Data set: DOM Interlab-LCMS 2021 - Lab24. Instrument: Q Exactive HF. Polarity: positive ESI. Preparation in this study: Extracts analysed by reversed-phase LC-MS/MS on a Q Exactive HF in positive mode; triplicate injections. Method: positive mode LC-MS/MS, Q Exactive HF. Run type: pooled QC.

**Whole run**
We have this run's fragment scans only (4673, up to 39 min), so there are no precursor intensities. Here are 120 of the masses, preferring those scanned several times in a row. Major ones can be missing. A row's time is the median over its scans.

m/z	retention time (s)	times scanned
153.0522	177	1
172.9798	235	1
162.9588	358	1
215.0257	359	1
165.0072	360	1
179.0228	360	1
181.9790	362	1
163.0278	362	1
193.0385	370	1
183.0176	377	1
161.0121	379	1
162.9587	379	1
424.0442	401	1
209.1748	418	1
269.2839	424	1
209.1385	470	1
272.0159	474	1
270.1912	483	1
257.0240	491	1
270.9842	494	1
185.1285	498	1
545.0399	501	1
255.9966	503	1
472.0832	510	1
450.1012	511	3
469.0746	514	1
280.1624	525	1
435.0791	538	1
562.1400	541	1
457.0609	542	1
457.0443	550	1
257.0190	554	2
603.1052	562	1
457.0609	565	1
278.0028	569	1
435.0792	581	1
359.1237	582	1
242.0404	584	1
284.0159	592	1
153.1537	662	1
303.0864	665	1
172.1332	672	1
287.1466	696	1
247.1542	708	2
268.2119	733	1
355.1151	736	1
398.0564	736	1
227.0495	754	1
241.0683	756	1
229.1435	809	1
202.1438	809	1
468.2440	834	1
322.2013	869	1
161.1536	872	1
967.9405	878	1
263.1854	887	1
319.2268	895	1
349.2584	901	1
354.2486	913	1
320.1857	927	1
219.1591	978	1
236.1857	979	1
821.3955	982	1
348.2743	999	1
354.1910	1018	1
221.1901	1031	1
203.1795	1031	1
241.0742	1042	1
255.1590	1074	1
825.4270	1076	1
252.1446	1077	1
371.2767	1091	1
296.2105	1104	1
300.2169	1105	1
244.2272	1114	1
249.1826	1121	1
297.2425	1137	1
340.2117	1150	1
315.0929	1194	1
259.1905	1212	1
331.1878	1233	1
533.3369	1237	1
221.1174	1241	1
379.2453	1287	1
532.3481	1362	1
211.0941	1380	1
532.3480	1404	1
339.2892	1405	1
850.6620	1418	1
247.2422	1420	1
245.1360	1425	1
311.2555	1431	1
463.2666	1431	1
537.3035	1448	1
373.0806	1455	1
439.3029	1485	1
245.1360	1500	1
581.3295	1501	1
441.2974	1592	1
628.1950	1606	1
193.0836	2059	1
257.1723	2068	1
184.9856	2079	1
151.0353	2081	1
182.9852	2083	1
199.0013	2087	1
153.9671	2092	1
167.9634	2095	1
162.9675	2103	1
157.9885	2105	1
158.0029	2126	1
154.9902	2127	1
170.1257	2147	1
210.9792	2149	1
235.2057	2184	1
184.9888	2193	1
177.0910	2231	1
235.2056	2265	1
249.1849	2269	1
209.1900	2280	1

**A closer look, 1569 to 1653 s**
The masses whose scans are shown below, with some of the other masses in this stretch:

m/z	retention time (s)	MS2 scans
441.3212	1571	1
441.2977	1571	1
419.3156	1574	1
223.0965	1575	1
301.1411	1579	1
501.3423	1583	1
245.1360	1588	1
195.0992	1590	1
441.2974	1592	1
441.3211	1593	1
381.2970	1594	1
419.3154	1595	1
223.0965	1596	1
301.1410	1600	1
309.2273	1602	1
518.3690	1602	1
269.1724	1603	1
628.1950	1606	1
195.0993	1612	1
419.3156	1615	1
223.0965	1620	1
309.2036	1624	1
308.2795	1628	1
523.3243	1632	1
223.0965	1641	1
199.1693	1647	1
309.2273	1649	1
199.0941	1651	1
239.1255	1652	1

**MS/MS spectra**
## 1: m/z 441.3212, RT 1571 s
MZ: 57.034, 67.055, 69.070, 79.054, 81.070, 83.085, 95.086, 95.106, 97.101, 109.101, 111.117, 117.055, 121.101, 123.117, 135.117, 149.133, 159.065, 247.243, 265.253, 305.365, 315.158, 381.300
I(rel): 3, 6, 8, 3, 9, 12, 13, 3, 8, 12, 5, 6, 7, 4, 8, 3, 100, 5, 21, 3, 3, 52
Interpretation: C25H45O6+; most likely C25H44O6 as [M+H]+. No structure assigned. Estimated probability 0.96. Class: Glycerolipids.
Fragment ions: 381.300 C23H41O4+ (C2H4O2 lost) | 265.253 C18H33O+ | 247.243 C18H31+ | 159.065 C7H11O4+ | 135.117 C10H15+ | 123.117 C9H15+ | 121.101 C9H13+ | 117.055 C5H9O3+ | 111.117 C8H15+ | 109.101 C8H13+ | 97.101 C7H13+ | 95.086 C7H11+ | 83.085 C6H11+ | 81.070 C6H9+ | 69.070 C5H9+ | 67.055 C5H7+

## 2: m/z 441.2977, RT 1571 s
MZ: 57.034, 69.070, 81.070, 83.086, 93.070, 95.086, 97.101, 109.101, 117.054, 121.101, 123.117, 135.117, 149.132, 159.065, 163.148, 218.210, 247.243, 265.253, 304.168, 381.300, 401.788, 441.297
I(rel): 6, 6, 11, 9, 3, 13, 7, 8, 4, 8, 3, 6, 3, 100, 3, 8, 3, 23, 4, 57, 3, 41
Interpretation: [M+Na]+ of C26H42O4; a weak lead is Diisononyl phthalate, CC(C)CCCCCCOC(=O)c1ccccc1C(=O)OCCCCCCC(C)C or something close to it. Estimated probability 0.53. Class: Benzene and substituted derivatives. Another ion of the same compound would help confirm this.
Fragment ions: 441.297 C26H42NaO4+ precursor | 381.300 C23H41O4+ (C3HNa lost) | 265.253 C18H33O+ | 159.065 C7H11O4+ | 135.117 C10H15+ | 121.101 C9H13+ | 109.101 C8H13+ | 97.101 C7H13+ | 95.086 C7H11+ | 83.086 C6H11+ | 81.070 C6H9+ | 69.070 C5H9+ | 57.034 C3H5O+

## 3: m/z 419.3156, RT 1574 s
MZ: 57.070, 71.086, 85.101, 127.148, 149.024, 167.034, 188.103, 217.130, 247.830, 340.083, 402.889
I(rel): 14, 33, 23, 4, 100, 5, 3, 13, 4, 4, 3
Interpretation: Ranked ion formulas (unconfirmed): C26H43O4+ 0.88. Assuming C26H43O4+: assigned ions: 167.034 C8H7O4+, 149.024 C8H5O3+, 85.101 C6H13+, 71.086 C5H11+, 57.070 C4H9+. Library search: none. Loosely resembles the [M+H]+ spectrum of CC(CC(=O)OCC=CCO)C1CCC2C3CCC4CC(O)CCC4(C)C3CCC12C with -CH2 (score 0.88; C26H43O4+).

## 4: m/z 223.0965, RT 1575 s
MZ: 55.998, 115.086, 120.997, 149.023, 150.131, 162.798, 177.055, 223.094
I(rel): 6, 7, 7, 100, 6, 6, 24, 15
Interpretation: [M+H]+ of C12H14O4; best candidate, uncertain: Diethyl phthalate, CCOC(=O)c1ccccc1C(=O)OCC. Estimated probability 0.61.
Chance of each structure for C12H14O4 [M+H]+: Diethyl phthalate, CCOC(=O)c1ccccc1C(=O)OCC, p=0.61 | other, p=0.39
Fragment ions: 223.094 C12H15O4+ precursor | 177.055 C10H9O3+ (C2H6O lost) | 149.023 C8H5O3+ (C4H10O lost)

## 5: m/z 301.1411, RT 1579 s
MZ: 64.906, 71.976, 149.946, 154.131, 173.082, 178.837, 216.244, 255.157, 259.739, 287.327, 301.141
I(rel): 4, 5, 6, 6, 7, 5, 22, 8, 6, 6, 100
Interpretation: The ion is C16H22NaO4+. Another ion of the same compound would help confirm this.

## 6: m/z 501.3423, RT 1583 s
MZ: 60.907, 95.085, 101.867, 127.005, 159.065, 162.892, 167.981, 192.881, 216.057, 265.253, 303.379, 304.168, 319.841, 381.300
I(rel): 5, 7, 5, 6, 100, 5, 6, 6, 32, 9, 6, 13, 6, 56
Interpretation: C27H49O8+; most likely C27H48O8 as [M+H]+. No structure assigned. Estimated probability 0.94.
Chance of each structure for C27H48O8 [M+H]+: 2,3-diacetyloxypropyl 12-acetyloxyoctadecanoate, CCCCCCC(CCCCCCCCCCC(=O)OCC(COC(C)=O)OC(C)=O)OC(C)=O, p=0.25 | CCCCCCCC(CCCCCCCCCC(=O)OCC(COC(C)=O)OC(C)=O)OC(C)=O, p=0.06 | 2,3-diacetyloxypropyl 3-acetyloxyoctadecanoate, CCCCCCCCCCCCCCCC(CC(=O)OCC(COC(C)=O)OC(C)=O)OC(C)=O, p=0.05 | 2,3-diacetyloxypropyl 9-acetyloxyoctadecanoate, CCCCCCCCCC(CCCCCCCC(=O)OCC(COC(C)=O)OC(C)=O)OC(C)=O, p=0.04 | other, p=0.60
Fragment ions: 381.300 C23H41O4+ | 265.253 C18H33O+ | 159.065 C7H11O4+ | 95.085 C7H11+

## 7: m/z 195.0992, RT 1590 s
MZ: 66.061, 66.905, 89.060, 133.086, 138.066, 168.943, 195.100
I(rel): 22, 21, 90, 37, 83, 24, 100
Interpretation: Fragments with one fitting formula: 138.066 C6H8N3O+, 133.086 C6H13O3+, 89.060 C4H9O2+. Possible markers: 133.086 (polyethylene glycol unit), 89.060 (polyethylene glycol unit). Formula: undetermined. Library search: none.

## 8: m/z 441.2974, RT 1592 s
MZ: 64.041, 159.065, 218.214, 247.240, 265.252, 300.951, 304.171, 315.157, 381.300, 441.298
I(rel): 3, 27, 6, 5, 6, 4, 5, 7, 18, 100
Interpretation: [M+Na]+ of C26H42O4; a weak lead is Diisononyl phthalate, CC(C)CCCCCCOC(=O)c1ccccc1C(=O)OCCCCCCC(C)C or something close to it. Estimated probability 0.54. Class: Benzene and substituted derivatives. Another ion of the same compound would help confirm this.
Fragment ions: 441.298 C26H42NaO4+ precursor | 381.300 C23H41O4+ (C3HNa lost) | 315.157 C17H24NaO4+ | 265.252 C18H33O+ | 159.065 C7H11O4+

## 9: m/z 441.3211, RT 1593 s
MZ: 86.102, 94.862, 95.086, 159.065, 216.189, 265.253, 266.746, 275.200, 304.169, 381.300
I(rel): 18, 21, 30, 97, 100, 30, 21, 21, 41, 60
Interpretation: Ion formula probably C25H45O6+.

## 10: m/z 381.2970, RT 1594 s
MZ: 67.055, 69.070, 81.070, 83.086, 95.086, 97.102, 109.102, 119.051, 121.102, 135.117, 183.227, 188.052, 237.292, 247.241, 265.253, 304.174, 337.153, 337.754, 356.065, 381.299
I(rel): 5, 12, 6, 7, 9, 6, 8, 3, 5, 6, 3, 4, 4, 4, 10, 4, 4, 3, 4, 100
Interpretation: Tentatively the lipid MG 18:0 (C21H42O4, [M+Na]+). Estimated probability 0.61.
Fragment ions: 381.299 C21H42NaO4+ precursor | 265.253 C18H33O+ | 247.241 C18H31+ | 135.117 C10H15+ | 121.102 C9H13+ | 109.102 C8H13+ | 97.102 C7H13+ | 95.086 C7H11+ | 83.086 C6H11+ | 81.070 C6H9+ | 69.070 C5H9+ | 67.055 C5H7+

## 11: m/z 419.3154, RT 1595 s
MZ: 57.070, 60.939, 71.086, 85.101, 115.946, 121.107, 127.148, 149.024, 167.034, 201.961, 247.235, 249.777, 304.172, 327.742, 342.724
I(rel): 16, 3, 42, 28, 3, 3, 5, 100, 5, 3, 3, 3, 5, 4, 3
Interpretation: Ranked ion formulas (unconfirmed): C26H43O4+ 0.78. Top candidate: [M+H]+ of C26H42O4. Assuming C26H43O4+: assigned product ions: 167.034 C8H7O4+, 149.024 C8H5O3+, 127.148 C9H19+, 85.101 C6H13+, 71.086 C5H11+, 57.070 C4H9+. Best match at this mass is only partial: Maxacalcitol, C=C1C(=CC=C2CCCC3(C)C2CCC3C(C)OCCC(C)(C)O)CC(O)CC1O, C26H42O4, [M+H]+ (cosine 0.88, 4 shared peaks). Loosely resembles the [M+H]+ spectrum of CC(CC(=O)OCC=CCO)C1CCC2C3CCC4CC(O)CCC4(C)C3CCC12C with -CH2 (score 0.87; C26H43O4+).

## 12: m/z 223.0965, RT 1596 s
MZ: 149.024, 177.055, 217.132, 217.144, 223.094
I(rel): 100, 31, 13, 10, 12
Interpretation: C12H15O4+; most likely C12H14O4 as [M+H]+. No structure assigned. Estimated probability 0.91.
Chance of each structure for C12H14O4 [M+H]+: Diethyl phthalate, CCOC(=O)c1ccccc1C(=O)OCC, p=0.48 | other, p=0.52
Fragment ions: 223.094 C12H15O4+ precursor | 177.055 C10H9O3+ (C2H6O lost) | 149.024 C8H5O3+ (C4H10O lost)

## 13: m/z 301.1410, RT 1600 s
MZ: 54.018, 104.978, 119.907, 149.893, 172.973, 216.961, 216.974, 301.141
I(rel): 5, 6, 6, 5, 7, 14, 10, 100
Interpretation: Ion formula probably C16H22NaO4+. Another ion of the same compound would help confirm this.

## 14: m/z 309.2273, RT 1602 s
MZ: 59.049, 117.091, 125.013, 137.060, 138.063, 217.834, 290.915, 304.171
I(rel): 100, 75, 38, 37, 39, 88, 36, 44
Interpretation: Likely PPG (5), CC(O)COC(C)COC(C)COC(C)COC(C)CO (C15H32O6, [M+H]+).

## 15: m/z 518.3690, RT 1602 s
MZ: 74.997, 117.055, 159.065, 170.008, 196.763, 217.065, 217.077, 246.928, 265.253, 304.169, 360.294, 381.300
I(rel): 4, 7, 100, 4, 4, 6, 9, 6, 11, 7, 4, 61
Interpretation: [M+NH4]+ of C27H48O8; a weak lead is 2,3-diacetyloxypropyl 9-acetyloxyoctadecanoate, CCCCCCCCCC(CCCCCCCC(=O)OCC(COC(C)=O)OC(C)=O)OC(C)=O or something close to it. Estimated probability 0.52.
Fragment ions: 381.300 C23H41O4+ | 265.253 C18H33O+ | 159.065 C7H11O4+ | 117.055 C5H9O3+

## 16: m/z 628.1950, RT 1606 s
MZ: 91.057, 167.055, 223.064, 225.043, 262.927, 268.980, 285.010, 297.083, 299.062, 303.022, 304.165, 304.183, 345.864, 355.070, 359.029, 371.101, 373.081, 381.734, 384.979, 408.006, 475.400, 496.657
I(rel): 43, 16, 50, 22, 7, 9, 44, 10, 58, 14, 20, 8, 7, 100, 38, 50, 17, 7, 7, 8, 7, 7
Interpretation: Reads as siloxane background ion. Estimated probability 0.95.

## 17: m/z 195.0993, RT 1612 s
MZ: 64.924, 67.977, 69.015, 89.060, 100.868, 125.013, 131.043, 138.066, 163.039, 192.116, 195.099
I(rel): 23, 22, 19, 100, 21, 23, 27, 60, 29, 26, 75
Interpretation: Fragments with one fitting formula: 138.066 C6H8N3O+, 89.060 C4H9O2+. Possible markers: 89.060 (polyethylene glycol unit). Formula: undetermined. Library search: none.

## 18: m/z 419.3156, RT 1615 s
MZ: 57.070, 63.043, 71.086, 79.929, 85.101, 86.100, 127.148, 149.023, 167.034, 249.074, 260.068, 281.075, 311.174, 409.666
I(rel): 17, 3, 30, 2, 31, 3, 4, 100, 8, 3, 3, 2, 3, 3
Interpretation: Formula only (level 4): ion C26H43O4+; adduct uncertain.
Fragment ions: 167.034 C8H7O4+ | 149.023 C8H5O3+ | 85.101 C6H13+ | 71.086 C5H11+ | 57.070 C4H9+

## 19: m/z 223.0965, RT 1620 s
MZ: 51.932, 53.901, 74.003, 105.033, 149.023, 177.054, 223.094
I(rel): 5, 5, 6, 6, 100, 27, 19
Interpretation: [M+H]+ of C12H14O4; best candidate, uncertain: Diethyl phthalate, CCOC(=O)c1ccccc1C(=O)OCC. Estimated probability 0.61.
Chance of each structure for C12H14O4 [M+H]+: Diethyl phthalate, CCOC(=O)c1ccccc1C(=O)OCC, p=0.61 | Monobutyl phthalate, CCCCOC(=O)c1ccccc1C(=O)O, p=0.03 | other, p=0.36
Fragment ions: 223.094 C12H15O4+ precursor | 177.054 C10H9O3+ (C2H6O lost) | 149.023 C8H5O3+ (C4H10O lost) | 105.033 C7H5O+

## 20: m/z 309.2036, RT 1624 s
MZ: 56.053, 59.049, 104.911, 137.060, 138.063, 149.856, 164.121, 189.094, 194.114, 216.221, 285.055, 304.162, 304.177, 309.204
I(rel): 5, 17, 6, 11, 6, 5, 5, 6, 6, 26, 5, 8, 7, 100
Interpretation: Fragments with one fitting formula: 59.049 C3H7O+. Formula: undetermined. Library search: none.

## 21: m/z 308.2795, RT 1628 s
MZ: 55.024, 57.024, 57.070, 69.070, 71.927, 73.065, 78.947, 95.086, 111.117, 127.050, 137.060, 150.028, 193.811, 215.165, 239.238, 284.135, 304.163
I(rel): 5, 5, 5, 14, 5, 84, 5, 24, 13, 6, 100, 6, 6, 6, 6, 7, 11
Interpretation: Fragments with one fitting formula: 95.086 C7H11+, 73.065 C4H9O+, 69.070 C5H9+, 57.070 C4H9+. Formula: undetermined. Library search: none.

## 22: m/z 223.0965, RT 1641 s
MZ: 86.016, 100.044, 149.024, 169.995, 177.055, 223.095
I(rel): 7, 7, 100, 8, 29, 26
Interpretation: [M+H]+ of C12H14O4; a weak lead is Diethyl phthalate, CCOC(=O)c1ccccc1C(=O)OCC or something close to it. Estimated probability 0.52.
Chance of each structure for C12H14O4 [M+H]+: Diethyl phthalate, CCOC(=O)c1ccccc1C(=O)OCC, p=0.48 | other, p=0.52
Fragment ions: 223.095 C12H15O4+ precursor | 177.055 C10H9O3+ (C2H6O lost) | 149.024 C8H5O3+ (C4H10O lost)

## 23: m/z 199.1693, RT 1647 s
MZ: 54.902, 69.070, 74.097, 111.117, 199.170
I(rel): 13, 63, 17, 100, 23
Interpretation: The ion is C12H23O2+. A better scan would help confirm this. Estimated probability 0.97.
Fragment ions: 199.170 C12H23O2+ precursor | 111.117 C8H15+ (C4H8O2 lost) | 69.070 C5H9+

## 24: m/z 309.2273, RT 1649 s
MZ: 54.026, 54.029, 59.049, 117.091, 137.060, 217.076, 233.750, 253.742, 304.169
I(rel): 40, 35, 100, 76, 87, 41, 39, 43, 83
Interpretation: Likely PPG (5), CC(O)COC(C)COC(C)COC(C)COC(C)CO (C15H32O6, [M+H]+).

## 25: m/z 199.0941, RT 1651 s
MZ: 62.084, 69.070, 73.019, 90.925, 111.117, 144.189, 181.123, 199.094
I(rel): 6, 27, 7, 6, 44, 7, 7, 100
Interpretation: Fragments with one fitting formula: 69.070 C5H9+. Formula: undetermined. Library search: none.

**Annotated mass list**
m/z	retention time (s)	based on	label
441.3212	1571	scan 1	probably C25H44O6 [M+H]+
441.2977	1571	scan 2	tentatively Diisononyl phthalate or an isomer, C26H42O4 [M+Na]+, usually a lab contaminant
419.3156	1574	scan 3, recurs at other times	unassigned (perhaps background, or a peak's tail)
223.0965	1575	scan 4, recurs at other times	tentatively Diethyl phthalate, C12H14O4 [M+H]+, usually a lab contaminant (perhaps background, or a peak's tail)
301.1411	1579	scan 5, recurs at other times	probably C16H22NaO4+ (perhaps background, or a peak's tail)
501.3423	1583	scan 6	probably C27H48O8 [M+H]+
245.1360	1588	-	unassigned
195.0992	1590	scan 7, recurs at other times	unassigned (perhaps background, or a peak's tail)
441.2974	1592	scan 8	tentatively Diisononyl phthalate or an isomer, C26H42O4 [M+Na]+, usually a lab contaminant
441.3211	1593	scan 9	tentatively C25H45O6+
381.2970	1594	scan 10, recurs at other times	tentatively MG 18:0, C21H42O4 [M+Na]+ (perhaps background, or a peak's tail)
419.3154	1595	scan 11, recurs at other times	unassigned (perhaps background, or a peak's tail)
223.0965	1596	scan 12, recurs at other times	probably C12H14O4 [M+H]+ (perhaps background, or a peak's tail)
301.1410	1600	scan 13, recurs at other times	tentatively C16H22NaO4+ (perhaps background, or a peak's tail)
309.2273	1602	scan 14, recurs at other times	likely PPG (5), C15H32O6 [M+H]+, usually a lab contaminant (perhaps background, or a peak's tail)
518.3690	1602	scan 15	tentatively 2,3-diacetyloxypropyl 9-acetyloxyoctadecanoate or an isomer, C27H48O8 [M+NH4]+
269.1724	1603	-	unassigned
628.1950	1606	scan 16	probably a siloxane background ion
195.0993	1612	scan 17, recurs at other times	unassigned (perhaps background, or a peak's tail)
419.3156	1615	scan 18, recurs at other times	C26H43O4+ (perhaps background, or a peak's tail)
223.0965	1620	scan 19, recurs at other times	tentatively Diethyl phthalate, C12H14O4 [M+H]+, usually a lab contaminant (perhaps background, or a peak's tail)
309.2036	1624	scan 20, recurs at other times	unassigned (perhaps background, or a peak's tail)
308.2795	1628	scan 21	unassigned
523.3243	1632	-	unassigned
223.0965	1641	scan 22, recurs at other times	tentatively Diethyl phthalate or an isomer, C12H14O4 [M+H]+, usually a lab contaminant (perhaps background, or a peak's tail)
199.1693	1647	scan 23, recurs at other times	probably C12H23O2+ (perhaps background, or a peak's tail)
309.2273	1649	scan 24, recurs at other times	likely PPG (5), C15H32O6 [M+H]+, usually a lab contaminant (perhaps background, or a peak's tail)
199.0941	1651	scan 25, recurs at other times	unassigned (perhaps background, or a peak's tail)
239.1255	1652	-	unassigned